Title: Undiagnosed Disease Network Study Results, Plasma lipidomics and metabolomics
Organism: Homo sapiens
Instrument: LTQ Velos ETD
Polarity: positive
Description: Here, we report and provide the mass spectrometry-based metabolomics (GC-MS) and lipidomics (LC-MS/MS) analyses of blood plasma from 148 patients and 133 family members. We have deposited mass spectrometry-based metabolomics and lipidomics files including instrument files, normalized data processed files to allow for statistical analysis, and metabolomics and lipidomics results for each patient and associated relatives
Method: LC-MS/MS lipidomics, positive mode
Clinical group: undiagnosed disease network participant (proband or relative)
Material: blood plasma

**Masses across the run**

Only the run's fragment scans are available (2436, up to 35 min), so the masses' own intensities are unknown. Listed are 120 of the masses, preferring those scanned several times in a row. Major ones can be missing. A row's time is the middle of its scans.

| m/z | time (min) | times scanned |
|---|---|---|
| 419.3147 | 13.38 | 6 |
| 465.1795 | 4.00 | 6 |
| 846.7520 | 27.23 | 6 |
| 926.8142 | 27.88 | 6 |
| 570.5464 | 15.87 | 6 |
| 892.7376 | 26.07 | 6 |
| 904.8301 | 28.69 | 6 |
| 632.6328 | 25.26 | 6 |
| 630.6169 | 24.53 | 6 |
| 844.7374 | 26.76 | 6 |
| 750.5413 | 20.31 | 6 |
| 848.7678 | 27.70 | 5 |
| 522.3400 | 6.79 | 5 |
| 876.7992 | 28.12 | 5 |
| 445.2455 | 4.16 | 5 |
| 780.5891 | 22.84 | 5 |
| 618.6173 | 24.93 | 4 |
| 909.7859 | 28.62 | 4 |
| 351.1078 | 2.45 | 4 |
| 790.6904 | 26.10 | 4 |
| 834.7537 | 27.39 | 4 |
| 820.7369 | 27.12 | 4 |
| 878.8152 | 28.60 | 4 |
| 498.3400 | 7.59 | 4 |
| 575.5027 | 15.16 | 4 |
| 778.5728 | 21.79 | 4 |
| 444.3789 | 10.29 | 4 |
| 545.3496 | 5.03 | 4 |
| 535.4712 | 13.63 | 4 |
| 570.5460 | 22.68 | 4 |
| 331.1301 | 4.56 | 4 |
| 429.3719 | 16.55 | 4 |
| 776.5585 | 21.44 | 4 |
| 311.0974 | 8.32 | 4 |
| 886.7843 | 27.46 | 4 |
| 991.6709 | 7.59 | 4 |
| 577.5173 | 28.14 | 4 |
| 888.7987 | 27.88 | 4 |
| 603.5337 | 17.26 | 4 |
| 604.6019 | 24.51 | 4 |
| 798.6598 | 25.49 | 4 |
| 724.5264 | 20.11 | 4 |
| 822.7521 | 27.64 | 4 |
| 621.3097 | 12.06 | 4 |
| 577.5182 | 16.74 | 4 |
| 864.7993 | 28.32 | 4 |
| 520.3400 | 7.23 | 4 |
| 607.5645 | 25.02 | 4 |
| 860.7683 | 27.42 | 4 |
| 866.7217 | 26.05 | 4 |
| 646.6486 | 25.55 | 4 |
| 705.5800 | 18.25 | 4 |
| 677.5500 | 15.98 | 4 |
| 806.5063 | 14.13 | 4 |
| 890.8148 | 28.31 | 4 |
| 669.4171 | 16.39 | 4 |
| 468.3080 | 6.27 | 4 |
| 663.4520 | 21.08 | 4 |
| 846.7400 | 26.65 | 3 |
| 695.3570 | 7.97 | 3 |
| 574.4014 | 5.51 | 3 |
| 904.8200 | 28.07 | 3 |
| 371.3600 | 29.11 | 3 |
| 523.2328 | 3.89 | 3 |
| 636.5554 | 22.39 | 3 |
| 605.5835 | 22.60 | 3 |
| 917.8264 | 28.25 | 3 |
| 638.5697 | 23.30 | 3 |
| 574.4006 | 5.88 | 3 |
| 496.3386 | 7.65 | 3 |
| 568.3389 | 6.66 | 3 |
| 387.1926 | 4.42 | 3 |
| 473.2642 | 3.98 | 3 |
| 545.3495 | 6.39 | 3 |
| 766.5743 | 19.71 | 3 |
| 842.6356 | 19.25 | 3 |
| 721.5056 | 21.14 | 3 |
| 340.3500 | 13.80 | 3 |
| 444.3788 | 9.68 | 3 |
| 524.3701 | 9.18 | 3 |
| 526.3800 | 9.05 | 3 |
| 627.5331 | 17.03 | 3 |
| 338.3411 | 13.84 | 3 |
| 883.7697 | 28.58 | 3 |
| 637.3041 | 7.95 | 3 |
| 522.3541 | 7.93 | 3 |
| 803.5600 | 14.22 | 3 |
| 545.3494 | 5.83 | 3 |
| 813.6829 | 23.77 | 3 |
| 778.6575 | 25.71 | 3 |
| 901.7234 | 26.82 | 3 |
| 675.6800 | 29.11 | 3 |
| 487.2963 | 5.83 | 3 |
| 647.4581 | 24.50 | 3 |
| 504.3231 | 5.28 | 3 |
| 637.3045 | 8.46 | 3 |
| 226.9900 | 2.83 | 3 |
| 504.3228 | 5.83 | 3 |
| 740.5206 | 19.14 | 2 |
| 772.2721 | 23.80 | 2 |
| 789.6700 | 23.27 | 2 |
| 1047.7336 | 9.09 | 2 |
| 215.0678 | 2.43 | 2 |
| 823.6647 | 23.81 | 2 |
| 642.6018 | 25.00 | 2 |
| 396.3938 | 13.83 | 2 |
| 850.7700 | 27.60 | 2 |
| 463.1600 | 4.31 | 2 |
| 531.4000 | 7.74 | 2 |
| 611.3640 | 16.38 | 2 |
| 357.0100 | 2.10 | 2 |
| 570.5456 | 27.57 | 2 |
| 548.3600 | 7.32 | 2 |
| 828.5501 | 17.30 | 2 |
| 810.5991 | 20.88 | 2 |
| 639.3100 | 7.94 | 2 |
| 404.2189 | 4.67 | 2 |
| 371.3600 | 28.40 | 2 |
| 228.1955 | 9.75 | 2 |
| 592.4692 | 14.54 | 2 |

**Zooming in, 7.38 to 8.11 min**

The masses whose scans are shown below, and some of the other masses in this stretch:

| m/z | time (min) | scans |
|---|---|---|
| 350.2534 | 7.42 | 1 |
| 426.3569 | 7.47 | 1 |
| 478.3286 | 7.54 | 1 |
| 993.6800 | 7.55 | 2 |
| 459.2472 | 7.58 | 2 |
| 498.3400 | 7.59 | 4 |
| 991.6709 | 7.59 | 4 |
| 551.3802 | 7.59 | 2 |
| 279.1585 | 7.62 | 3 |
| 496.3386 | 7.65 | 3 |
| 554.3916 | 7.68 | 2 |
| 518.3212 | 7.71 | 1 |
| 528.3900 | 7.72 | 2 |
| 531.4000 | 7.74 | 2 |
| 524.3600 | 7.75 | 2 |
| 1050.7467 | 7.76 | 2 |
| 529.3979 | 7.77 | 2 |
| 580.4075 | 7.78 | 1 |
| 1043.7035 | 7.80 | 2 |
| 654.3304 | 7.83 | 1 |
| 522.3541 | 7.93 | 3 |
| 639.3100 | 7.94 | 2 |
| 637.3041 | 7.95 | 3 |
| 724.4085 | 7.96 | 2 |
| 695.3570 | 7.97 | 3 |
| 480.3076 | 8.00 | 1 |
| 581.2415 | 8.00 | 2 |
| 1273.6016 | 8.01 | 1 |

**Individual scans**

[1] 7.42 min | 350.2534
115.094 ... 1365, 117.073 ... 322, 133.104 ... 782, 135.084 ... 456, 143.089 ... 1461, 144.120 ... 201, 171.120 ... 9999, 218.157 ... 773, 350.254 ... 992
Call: Tentative formulas, best first: C18H40NOS2+, score 0.16. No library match.

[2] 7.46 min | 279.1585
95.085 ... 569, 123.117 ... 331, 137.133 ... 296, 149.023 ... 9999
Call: [M+H]+ of C16H22O4; a weak lead is Dibutyl phthalate, CCCCOC(=O)c1ccccc1C(=O)OCCCC or something close to it. Confidence 0.51. Class: Benzene and substituted derivatives.
Annotated peaks:
  149.023: C8H5O3+ (C8H18O lost)
  95.085: C7H11+ (C9H12O4 lost)

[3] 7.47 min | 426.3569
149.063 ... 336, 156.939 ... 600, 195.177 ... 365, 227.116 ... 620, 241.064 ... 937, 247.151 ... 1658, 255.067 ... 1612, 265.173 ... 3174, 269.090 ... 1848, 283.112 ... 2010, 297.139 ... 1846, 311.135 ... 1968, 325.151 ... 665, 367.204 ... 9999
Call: Ion formula probably C25H48NO4+. This scan alone may not settle the call. Much of the strong signal is not assigned to this ion.

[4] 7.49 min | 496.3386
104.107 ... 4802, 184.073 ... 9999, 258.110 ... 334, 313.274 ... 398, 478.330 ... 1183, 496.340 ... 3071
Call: Lipid: LPC 16:0 (C24H50NO7P, [M+H]+).
Annotated peaks:
  496.340: C24H51NO7P+ (precursor)
  478.330: C24H49NO6P+ (H2O lost)
  184.073: C5H15NO4P+
  104.107: C5H14NO+

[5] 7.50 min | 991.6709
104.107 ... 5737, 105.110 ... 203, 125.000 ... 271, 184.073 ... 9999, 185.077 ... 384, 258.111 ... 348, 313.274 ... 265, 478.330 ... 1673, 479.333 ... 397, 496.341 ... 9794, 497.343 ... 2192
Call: Elutes with scan 4, and the two masses fit one molecule, C24H50NO7P, as [M+H]+ there and [2M+H]+ here. The ion is then C48H101N2O14P2+.
Annotated peaks:
  184.073: C5H15NO4P+
  104.107: C5H14NO+

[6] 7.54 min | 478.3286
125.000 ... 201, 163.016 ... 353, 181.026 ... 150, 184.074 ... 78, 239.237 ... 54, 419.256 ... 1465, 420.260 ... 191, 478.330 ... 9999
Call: The ion is C24H49NO6P+. Confidence 0.99. Class: Glycerophospholipids.
Annotated peaks:
  478.330: C24H49NO6P+ (precursor)
  419.256: C21H40O6P+ (C3H9N lost)
  184.074: C5H15NO4P+
  181.026: C5H10O5P+
  163.016: C5H8O4P+
  125.000: C2H6O4P+

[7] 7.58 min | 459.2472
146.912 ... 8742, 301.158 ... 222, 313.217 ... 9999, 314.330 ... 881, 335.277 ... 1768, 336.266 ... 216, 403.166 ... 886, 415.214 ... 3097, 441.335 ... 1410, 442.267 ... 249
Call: Ion formula probably C21H41NaO7P+. This scan alone may not settle the call.

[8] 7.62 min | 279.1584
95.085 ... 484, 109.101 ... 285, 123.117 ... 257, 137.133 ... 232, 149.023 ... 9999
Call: [M+H]+ of C16H22O4. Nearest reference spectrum Dibutyl phthalate, CCCCOC(=O)c1ccccc1C(=O)OCCCC; the fit is partial, so an isomer is as likely. Class: Benzenoids > Benzene and substituted derivatives.
Annotated peaks:
  149.023: C8H5O3+ (C8H18O lost)
  137.133: C10H17+ (C6H6O4 lost)
  123.117: C9H15+ (C7H8O4 lost)
  109.101: C8H13+ (C8H10O4 lost)
  95.085: C7H11+ (C9H12O4 lost)

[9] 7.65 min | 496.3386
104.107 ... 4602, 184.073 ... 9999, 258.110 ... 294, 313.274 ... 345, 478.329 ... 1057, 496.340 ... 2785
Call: Level 3: LPC 16:0 | C24H50NO7P | [M+H]+. Branching and the place of the chain on the backbone are not determined.
Annotated peaks:
  496.340: C24H51NO7P+ (precursor)
  478.329: C24H49NO6P+ (H2O lost)
  184.073: C5H15NO4P+
  104.107: C5H14NO+

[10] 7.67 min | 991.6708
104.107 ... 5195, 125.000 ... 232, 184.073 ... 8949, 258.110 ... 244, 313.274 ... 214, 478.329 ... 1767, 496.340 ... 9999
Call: Elutes with scan 4, and the two masses fit one molecule, C24H50NO7P, as [M+H]+ there and [2M+H]+ here. That would make the ion C48H101N2O14P2+.
Annotated peaks:
  184.073: C5H15NO4P+
  104.107: C5H14NO+

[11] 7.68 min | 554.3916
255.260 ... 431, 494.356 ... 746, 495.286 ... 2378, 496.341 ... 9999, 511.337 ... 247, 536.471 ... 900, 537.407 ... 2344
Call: Ion formula probably C26H57N3O7P+. This scan alone may not settle the call. Confidence 0.71.
Annotated peaks:
  496.341: C24H51NO7P+ (C2H6N2 lost)

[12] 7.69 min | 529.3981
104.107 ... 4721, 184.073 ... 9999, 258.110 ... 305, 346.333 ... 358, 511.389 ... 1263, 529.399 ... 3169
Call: Neutral losses: H2O to 511.389. Tentative formulas, best first: C32H53N2O4+, score 0.78; C25H58N2O7P+, score 0.20. The first would be C32H52N2O4 as [M+H]+. If C32H53N2O4+: assigned product ions: 511.389 C32H51N2O3+, 104.107 C5H14NO+. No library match.

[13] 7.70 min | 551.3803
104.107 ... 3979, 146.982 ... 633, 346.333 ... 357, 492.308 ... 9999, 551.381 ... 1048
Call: Neutral losses: C3H9N to 492.308. Small ions: 104.107 C5H14NO+. Commonly read as 104.107 (choline), though other structures fit. No confident formula. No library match.

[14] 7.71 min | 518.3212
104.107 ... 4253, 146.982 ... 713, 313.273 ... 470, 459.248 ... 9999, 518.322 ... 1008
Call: This mass peaks at the same time as that of scan 4, and together they fit one molecule, C24H50NO7P, as [M+H]+ there and [M+Na]+ here. Likely the lipid LPC 16:0 (C24H50NO7P, [M+Na]+). Confidence 0.73.
Annotated peaks:
  518.322: C24H50NNaO7P+ (precursor)
  459.248: C21H41NaO7P+ (C3H9N lost)
  313.273: C19H37O3+
  146.982: C2H5NaO4P+
  104.107: C5H14NO+

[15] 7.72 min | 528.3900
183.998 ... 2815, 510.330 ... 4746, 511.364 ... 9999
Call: Ion formula probably C29H54NO7+. This scan alone may not settle the call. Confidence 0.76.
Annotated peaks:
  511.364: C29H51O7+ (NH3 lost)

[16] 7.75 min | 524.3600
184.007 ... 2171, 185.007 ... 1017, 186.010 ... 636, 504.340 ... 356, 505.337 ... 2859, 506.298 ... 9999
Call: Ion formula probably C26H53NO7P+. The selected precursor is its M+2 isotope peak.

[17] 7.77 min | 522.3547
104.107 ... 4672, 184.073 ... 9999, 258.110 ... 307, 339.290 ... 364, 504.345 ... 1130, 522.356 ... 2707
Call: lysophosphatidylcholine; LPC 18:1; C26H52NO7P; [M+H]+.
Annotated peaks:
  522.356: C26H53NO7P+ (precursor)
  504.345: C26H51NO6P+ (H2O lost)
  184.073: C5H15NO4P+
  104.107: C5H14NO+

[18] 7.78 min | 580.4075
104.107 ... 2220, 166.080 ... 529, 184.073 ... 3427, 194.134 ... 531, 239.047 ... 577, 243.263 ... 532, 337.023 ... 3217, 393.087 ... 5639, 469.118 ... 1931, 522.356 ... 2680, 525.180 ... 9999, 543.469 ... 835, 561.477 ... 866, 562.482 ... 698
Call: Ion formula probably C28H59N3O7P+. This scan alone may not settle the call. Much of the strong signal is not assigned to this ion.

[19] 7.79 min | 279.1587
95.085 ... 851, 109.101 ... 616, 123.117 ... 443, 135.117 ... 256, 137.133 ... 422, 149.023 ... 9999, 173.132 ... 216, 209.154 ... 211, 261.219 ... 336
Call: C16H22O4, [M+H]+: Dibutyl phthalate or an isomer (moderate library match). CCCCOC(=O)c1ccccc1C(=O)OCCCC. Belongs to Benzenoids / Benzene and substituted derivatives.
Annotated peaks:
  149.023: C8H5O3+ (C8H18O lost)
  137.133: C10H17+ (C6H6O4 lost)
  135.117: C10H15+ (C6H8O4 lost)
  123.117: C9H15+ (C7H8O4 lost)
  109.101: C8H13+ (C8H10O4 lost)
  95.085: C7H11+ (C9H12O4 lost)

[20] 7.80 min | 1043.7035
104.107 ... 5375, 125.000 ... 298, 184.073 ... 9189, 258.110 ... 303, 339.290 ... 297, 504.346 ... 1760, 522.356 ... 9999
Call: The ion is C52H105N2O14P2+. Confidence 0.99. Class: Glycerophospholipids.
Annotated peaks:
  184.073: C5H15NO4P+
  104.107: C5H14NO+

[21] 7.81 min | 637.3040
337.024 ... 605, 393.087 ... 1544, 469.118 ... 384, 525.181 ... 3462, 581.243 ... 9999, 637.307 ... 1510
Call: Ion formula probably C33H51O8P2+. Another ion of the same compound would help confirm this. Confidence 0.66.
Annotated peaks:
  637.307: C33H51O8P2+ (precursor)
  581.243: C29H43O8P2+ (C4H8 lost)
  525.181: C25H35O8P2+ (C8H16 lost)
  393.087: C15H23O8P2+
  337.024: C11H15O8P2+

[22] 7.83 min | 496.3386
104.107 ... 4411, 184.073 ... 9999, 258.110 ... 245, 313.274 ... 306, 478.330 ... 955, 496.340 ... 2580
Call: lysophosphatidylcholine; LPC 16:0; C24H50NO7P; [M+H]+.
Annotated peaks:
  496.340: C24H51NO7P+ (precursor)
  478.330: C24H49NO6P+ (H2O lost)
  184.073: C5H15NO4P+
  104.107: C5H14NO+

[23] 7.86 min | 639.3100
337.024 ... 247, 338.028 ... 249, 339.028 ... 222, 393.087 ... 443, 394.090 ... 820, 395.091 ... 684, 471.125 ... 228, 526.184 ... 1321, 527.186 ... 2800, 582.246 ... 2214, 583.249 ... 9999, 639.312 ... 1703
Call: Neutral losses: C4H8 to 583.249. Tentative formulas, best first: C31H47N2O12+, score 0.11. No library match.

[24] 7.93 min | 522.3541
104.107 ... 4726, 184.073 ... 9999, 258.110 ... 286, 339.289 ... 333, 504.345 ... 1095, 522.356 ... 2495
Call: Lipid: LPC 18:1 (C26H52NO7P, [M+H]+).
Annotated peaks:
  522.356: C26H53NO7P+ (precursor)
  504.345: C26H51NO6P+ (H2O lost)
  184.073: C5H15NO4P+
  104.107: C5H14NO+

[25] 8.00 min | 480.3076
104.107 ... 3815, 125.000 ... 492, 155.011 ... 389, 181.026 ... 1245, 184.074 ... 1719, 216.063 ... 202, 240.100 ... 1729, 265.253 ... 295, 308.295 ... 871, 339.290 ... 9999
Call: The ion is C23H47NO7P+. Confidence 1.00.
Annotated peaks:
  339.290: C21H39O3+ (C2H8NO4P lost)
  308.295: C20H38NO+ (C3H9O6P lost)
  240.100: C8H19NO5P+
  184.074: C5H15NO4P+
  181.026: C5H10O5P+
  125.000: C2H6O4P+
  104.107: C5H14NO+

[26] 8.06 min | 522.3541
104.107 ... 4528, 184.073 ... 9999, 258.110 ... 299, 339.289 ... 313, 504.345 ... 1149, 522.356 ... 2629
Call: Level 3: LPC 18:1 | C26H52NO7P | [M+H]+.
Annotated peaks:
  522.356: C26H53NO7P+ (precursor)
  504.345: C26H51NO6P+ (H2O lost)
  184.073: C5H15NO4P+
  104.107: C5H14NO+

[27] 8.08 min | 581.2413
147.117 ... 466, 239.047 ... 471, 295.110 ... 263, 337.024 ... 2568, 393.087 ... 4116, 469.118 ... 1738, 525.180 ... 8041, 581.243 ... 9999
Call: Neutral losses: C4H8 to 525.180. Small ions: 147.117 C11H15+. Tentative formulas, best first: C29H43O8P2+, score 0.18. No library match.

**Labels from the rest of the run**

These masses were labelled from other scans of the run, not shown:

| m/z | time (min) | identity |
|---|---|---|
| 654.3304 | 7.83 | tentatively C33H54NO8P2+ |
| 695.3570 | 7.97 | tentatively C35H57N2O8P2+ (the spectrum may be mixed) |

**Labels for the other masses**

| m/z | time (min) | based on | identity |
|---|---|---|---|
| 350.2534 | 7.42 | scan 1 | not assigned |
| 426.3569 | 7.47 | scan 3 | tentatively C25H48NO4+ (the spectrum may be mixed) |
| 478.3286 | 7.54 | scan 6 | C24H49NO6P+ |
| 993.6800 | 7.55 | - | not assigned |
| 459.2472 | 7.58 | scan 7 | tentatively C21H41NaO7P+ |
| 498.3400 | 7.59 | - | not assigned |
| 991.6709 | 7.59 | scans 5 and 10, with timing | probably [2M+H]+ of the molecule that gives 496.3386 (LPC 16:0) |
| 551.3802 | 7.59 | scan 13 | not assigned |
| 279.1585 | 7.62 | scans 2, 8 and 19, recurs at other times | tentatively Dibutyl phthalate or an isomer, C16H22O4 [M+H]+, usually a lab contaminant (perhaps background, or a peak's tail) |
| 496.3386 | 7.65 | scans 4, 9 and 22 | LPC 16:0, C24H50NO7P [M+H]+ |
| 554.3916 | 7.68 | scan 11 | tentatively C26H57N3O7P+ |
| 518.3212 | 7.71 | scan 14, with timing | probably [M+Na]+ of the molecule that gives 496.3386 (LPC 16:0) |
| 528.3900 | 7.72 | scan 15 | tentatively C29H54NO7+ |
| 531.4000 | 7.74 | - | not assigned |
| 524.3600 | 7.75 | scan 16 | perhaps an isotope peak of C26H53NO7P+ |
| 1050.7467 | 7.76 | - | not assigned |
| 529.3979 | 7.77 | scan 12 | not assigned |
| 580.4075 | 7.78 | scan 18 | tentatively C28H59N3O7P+ (the spectrum may be mixed) |
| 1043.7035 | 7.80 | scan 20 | C52H105N2O14P2+ |
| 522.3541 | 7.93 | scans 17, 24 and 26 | LPC 18:1, C26H52NO7P [M+H]+ |
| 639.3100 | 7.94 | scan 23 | not assigned |
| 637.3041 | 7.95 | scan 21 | tentatively C33H51O8P2+ |
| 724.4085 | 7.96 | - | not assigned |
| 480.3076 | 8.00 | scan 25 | C23H47NO7P+ |
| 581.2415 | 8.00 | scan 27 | not assigned |
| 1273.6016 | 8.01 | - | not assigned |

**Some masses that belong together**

- At 7.65 min, 3 masses probably come from one molecule, LPC 16:0 (C24H50NO7P): 496.3386 [M+H]+, 518.3212 [M+Na]+ and 991.6709 [2M+H]+.